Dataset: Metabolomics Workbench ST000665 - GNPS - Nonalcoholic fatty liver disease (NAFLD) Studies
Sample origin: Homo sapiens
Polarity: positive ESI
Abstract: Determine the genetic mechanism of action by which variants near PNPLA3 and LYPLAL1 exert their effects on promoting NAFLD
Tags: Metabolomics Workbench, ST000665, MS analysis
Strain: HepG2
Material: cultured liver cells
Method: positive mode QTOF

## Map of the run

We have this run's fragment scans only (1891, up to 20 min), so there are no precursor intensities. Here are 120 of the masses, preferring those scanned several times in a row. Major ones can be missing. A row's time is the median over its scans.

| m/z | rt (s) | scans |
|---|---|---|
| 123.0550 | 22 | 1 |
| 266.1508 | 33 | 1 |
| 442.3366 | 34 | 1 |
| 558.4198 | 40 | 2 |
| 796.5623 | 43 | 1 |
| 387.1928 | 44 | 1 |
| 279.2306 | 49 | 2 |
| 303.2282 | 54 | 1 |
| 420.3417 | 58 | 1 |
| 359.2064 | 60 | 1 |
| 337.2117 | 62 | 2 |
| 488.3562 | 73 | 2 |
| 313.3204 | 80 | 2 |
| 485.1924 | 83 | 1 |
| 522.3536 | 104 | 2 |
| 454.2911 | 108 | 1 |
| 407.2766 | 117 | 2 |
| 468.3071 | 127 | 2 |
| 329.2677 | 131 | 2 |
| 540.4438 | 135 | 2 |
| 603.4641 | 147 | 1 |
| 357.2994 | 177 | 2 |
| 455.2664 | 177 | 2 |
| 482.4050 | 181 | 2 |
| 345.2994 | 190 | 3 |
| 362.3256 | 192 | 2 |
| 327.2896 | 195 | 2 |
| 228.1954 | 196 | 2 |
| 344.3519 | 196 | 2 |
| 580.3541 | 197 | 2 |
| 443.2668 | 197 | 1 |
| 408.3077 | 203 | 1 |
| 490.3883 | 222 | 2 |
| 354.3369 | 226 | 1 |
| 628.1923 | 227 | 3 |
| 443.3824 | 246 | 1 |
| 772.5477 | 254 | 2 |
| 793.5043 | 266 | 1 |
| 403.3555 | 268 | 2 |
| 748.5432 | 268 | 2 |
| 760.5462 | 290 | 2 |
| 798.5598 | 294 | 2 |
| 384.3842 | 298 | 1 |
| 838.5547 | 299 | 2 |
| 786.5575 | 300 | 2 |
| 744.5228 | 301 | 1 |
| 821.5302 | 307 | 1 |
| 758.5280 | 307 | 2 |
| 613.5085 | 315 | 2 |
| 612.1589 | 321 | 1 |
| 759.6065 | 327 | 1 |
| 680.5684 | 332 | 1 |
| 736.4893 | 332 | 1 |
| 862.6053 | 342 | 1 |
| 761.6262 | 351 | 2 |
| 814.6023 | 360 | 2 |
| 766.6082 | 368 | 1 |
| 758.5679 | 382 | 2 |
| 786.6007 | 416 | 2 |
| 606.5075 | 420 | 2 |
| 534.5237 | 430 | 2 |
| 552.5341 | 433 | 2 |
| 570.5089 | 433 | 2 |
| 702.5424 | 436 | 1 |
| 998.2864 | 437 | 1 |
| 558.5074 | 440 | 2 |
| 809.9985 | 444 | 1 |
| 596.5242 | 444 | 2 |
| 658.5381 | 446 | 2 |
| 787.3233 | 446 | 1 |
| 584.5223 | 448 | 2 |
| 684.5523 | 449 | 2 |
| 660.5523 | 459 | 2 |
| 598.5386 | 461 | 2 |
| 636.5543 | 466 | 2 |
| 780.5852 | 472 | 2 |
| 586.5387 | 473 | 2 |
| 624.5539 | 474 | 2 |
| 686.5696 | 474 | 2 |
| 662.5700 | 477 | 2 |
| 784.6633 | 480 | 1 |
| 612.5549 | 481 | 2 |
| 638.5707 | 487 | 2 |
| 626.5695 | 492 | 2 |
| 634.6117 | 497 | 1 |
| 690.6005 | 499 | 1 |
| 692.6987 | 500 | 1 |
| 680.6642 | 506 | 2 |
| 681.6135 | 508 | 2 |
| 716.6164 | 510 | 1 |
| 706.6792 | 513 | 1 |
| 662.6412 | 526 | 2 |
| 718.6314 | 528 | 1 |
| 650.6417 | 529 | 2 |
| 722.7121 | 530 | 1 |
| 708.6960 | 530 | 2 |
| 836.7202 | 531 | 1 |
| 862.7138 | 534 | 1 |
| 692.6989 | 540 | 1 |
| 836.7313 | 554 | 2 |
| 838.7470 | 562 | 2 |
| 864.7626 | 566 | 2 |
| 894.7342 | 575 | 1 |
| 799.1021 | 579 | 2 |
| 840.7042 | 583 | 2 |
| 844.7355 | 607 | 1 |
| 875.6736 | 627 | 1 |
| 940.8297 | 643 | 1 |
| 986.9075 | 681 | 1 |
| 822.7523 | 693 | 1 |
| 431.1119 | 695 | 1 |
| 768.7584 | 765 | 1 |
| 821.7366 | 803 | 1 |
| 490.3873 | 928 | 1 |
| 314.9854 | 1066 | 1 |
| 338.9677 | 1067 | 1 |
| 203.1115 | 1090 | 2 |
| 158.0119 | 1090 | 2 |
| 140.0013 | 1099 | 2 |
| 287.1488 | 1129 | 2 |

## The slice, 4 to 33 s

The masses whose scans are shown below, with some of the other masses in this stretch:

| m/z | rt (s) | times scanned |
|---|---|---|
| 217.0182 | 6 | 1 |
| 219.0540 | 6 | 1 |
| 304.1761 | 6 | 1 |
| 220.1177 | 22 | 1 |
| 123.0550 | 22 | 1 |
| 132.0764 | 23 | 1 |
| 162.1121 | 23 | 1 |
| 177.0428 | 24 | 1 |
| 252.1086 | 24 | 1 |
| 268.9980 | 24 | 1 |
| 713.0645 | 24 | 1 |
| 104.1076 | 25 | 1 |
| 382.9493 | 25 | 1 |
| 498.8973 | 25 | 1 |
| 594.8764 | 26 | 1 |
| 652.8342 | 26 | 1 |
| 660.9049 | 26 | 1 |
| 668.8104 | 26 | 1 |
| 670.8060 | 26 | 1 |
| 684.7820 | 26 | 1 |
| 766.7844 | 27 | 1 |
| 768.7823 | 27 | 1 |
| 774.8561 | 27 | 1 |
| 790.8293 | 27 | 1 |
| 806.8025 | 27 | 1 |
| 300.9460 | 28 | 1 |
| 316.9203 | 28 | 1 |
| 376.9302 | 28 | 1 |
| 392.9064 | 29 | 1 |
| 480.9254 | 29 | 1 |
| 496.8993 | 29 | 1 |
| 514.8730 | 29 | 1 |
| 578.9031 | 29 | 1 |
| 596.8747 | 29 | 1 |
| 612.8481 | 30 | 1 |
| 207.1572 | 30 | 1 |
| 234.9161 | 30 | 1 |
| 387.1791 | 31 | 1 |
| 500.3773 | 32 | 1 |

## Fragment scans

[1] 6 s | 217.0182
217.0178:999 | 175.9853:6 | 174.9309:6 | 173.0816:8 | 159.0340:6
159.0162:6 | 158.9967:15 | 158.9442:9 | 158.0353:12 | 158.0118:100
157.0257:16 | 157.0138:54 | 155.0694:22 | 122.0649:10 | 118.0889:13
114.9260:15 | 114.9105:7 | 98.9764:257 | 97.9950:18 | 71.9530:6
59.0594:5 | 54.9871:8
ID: Likely iron adduct ion: FeC10H11NO+.

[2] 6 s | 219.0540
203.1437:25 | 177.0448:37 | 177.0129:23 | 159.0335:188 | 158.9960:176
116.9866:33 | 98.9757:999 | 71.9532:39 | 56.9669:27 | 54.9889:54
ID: Likely metal adduct ion.

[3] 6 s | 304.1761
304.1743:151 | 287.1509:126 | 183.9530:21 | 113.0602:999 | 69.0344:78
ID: [M+NH4]+ of C14H22O6; a weak lead is C=C(C)C(=O)OCCOCCOCCOC(=O)C(=C)C or something close to it. Class: Carboxylic acids and derivatives.
Fragment ions:
  304.1743: C14H26NO6+ (precursor)
  287.1509: C14H23O6+ loss of NH3
  113.0602: C6H9O2+ loss of C8H17NO4
  69.0344: C4H5O+
Ranked candidates for C14H22O6 [M+NH4]+:
  C=C(C)C(=O)OCCOCCOCCOC(=O)C(=C)C, p=0.47
  other, p=0.53

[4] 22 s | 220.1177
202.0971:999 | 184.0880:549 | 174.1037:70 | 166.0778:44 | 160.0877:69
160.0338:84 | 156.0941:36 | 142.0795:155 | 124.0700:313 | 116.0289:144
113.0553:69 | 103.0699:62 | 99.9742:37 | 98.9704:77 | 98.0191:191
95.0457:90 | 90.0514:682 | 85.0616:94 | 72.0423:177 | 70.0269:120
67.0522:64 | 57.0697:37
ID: Tentative composition C9H18NO5+.

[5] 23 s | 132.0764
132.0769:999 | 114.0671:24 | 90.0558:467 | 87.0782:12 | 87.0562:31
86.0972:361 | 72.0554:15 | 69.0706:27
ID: Likely Creatine, CN(CC(=O)O)C(=N)N (C4H9N3O2, [M+H]+).
Fragment ions:
  132.0769: C4H10N3O2+ (precursor)
  114.0671: C4H8N3O+ loss of H2O
  90.0558: C3H8NO2+ loss of CH2N2
  87.0562: C3H7N2O+ loss of CH3NO
Ranked candidates for C4H9N3O2 [M+H]+:
  Creatine, CN(CC(=O)O)C(=N)N, p=0.87
  other, p=0.13

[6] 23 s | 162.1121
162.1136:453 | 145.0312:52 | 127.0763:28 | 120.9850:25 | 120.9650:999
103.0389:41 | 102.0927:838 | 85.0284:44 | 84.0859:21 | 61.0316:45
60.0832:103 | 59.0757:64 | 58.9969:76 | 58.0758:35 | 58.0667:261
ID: Tentative composition C7H16NO3+. This spectrum alone may not be enough to confirm it.

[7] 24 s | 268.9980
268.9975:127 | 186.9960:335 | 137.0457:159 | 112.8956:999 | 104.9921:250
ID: Likely salt cluster ion: C6H9O6Na4+.

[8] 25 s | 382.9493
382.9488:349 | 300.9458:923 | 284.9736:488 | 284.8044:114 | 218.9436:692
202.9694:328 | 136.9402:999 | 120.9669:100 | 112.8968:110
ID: Likely inorganic or metal-containing ion.

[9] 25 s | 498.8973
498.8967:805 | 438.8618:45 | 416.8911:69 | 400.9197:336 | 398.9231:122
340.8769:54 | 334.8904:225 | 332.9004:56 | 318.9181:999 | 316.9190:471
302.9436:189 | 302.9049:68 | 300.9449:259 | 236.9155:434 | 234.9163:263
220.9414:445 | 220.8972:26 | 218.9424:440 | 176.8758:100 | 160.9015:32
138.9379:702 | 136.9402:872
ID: Likely salt cluster ion.

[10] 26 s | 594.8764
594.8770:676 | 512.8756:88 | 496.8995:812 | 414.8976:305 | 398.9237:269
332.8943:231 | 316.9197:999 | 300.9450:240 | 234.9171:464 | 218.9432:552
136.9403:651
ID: Likely inorganic or metal-containing ion.

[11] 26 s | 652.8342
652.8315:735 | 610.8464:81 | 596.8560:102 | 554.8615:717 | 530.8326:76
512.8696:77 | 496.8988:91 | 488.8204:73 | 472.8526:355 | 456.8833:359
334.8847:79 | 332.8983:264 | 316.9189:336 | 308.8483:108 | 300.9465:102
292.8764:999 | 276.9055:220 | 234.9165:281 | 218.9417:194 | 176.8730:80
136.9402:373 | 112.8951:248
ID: Likely inorganic or metal-containing ion.

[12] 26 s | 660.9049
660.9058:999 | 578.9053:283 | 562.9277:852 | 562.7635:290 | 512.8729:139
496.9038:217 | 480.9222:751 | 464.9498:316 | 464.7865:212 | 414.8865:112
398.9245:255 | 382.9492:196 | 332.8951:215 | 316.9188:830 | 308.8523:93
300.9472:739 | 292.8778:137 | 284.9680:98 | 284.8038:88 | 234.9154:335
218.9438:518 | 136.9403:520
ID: Likely inorganic or metal-containing ion.

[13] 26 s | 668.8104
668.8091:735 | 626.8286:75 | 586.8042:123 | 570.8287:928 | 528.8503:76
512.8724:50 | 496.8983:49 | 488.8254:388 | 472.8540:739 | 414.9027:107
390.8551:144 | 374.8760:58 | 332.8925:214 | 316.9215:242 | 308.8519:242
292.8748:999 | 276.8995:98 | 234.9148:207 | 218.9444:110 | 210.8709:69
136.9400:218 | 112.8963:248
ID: Likely inorganic or metal-containing ion.

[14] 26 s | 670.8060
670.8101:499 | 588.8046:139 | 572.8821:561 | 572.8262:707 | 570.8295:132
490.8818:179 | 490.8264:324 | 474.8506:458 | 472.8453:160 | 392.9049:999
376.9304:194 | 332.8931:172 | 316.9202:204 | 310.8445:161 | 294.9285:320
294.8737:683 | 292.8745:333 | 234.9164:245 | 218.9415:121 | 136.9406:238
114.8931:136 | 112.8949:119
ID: Likely inorganic or metal-containing ion.

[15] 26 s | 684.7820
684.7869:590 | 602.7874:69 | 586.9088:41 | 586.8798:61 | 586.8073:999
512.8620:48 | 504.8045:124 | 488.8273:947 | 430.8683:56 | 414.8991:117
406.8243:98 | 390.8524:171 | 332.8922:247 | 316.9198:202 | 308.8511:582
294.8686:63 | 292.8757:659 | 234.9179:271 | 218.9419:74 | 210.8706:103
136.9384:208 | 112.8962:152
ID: Likely inorganic or metal-containing ion.

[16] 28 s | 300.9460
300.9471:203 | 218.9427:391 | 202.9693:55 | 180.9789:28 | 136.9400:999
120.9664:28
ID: Likely inorganic or metal-containing ion.

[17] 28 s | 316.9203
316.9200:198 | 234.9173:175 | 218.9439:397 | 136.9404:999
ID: Likely salt cluster ion: C4H9O8PNaK2+.

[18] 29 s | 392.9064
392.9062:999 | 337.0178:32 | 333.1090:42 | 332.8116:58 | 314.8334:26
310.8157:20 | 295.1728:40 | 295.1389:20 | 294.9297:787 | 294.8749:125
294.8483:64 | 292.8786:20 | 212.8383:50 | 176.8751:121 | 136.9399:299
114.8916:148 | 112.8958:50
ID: Likely inorganic or metal-containing ion.

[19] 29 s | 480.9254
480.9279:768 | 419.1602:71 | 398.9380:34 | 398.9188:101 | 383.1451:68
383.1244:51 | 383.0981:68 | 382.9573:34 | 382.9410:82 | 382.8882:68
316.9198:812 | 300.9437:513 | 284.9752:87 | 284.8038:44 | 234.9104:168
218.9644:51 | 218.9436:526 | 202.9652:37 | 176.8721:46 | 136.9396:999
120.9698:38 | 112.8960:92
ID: Likely inorganic or metal-containing ion.

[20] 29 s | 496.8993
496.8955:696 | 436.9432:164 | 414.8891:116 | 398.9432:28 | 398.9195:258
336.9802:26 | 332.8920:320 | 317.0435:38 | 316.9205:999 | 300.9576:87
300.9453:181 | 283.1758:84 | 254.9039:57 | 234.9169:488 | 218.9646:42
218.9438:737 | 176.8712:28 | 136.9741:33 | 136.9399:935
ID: Likely inorganic or metal-containing ion.

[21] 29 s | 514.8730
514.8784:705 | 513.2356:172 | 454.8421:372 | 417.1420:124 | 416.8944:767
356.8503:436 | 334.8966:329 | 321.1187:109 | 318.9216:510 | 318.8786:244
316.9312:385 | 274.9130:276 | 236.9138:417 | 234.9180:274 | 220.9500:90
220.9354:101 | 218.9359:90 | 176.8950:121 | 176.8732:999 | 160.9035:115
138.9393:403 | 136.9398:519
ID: Likely inorganic or metal-containing ion.

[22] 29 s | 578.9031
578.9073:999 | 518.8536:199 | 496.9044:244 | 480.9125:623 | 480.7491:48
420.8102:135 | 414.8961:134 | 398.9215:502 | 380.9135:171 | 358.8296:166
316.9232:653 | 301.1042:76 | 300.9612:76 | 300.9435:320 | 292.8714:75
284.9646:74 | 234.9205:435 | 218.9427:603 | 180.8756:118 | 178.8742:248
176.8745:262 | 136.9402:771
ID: Likely inorganic or metal-containing ion.

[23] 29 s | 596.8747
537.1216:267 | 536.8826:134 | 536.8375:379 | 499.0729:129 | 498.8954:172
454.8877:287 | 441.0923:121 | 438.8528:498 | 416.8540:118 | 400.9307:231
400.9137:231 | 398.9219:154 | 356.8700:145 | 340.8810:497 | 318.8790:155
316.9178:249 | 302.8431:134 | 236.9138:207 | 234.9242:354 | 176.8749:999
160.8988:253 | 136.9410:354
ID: Likely inorganic or metal-containing ion.

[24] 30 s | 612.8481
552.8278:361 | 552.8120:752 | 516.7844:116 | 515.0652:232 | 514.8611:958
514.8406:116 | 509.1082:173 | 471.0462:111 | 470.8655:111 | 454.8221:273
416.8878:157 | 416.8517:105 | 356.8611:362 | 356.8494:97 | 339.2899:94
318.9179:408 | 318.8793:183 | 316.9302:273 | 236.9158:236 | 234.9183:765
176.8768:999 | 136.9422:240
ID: Likely inorganic or metal-containing ion.

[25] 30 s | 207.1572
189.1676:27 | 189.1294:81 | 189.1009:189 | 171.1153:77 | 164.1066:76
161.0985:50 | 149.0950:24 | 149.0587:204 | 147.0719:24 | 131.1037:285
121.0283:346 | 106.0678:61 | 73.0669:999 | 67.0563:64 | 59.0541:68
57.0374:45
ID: Composition C10H23O4+; not identified further. A better scan would help confirm this. Some main peaks are unassigned, so the spectrum may be mixed.

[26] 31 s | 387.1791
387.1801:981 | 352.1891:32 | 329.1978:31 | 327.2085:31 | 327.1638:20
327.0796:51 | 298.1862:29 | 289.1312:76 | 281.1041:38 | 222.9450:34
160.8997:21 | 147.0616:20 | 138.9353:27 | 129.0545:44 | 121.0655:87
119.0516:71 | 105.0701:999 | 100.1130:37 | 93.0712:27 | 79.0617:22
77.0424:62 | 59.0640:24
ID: Ion C22H27O6+, likely [M+H]+ of C22H26O6; structure open. A better scan would help confirm this.
Fragment ions:
  387.1801: C22H27O6+ (precursor)
  129.0545: C6H9O3+
  121.0655: C8H9O+
  105.0701: C8H9+
Ranked candidates for C22H26O6 [M+H]+:
  Cc1ccc(C2OC3COC(c4ccc(C)cc4)OC3C(C(O)CO)O2)cc1, p=0.46
  Cc1ccc(C2OCC(C3OC(c4ccc(C)cc4)OC3C(O)CO)O2)cc1, p=0.05
  Cc1ccc(C2OCC(C(O)C(O)C3COC(c4ccc(C)cc4)O3)O2)cc1, p=0.03
  other, p=0.46

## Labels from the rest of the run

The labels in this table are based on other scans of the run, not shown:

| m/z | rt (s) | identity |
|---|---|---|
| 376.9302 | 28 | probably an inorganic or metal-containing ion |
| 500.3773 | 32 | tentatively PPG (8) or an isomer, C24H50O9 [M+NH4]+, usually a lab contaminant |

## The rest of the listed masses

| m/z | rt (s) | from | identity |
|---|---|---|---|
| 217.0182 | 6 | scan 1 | probably an iron adduct ion |
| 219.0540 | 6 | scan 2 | probably a metal adduct ion |
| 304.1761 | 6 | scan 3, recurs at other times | tentatively C=C(C)C(=O)OCCOCCOCCOC(=O)C(=C)C or an isomer, C14H22O6 [M+NH4]+, usually a lab contaminant (perhaps background, or a peak's tail) |
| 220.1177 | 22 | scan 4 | tentatively C9H18NO5+ |
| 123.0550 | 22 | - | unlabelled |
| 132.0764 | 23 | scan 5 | likely Creatine, C4H9N3O2 [M+H]+ |
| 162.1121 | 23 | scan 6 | tentatively C7H16NO3+ |
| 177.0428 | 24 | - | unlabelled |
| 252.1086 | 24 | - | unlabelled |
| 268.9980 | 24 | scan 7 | probably a salt cluster ion |
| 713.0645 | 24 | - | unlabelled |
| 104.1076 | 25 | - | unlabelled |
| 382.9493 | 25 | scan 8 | probably an inorganic or metal-containing ion |
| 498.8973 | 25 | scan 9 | probably a salt cluster ion |
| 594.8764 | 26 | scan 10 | probably an inorganic or metal-containing ion |
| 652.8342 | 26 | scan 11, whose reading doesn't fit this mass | unlabelled |
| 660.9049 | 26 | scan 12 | probably an inorganic or metal-containing ion |
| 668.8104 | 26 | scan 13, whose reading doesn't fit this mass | unlabelled |
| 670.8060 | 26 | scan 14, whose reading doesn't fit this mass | unlabelled |
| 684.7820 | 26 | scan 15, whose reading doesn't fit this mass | unlabelled |
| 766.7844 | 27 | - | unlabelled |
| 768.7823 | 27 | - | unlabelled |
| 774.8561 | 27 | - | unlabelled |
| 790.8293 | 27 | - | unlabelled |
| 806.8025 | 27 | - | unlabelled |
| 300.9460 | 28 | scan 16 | probably an inorganic or metal-containing ion |
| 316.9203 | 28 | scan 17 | probably a salt cluster ion |
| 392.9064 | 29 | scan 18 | probably an inorganic or metal-containing ion |
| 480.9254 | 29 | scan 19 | probably an inorganic or metal-containing ion |
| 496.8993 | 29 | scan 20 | probably an inorganic or metal-containing ion |
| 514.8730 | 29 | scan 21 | probably an inorganic or metal-containing ion |
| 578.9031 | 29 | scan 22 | probably an inorganic or metal-containing ion |
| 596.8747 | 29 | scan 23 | probably an inorganic or metal-containing ion |
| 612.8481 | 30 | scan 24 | probably an inorganic or metal-containing ion |
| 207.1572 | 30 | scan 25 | probably C10H23O4+ (the spectrum may be mixed) |
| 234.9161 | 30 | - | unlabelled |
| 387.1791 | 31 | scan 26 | probably C22H26O6 [M+H]+ |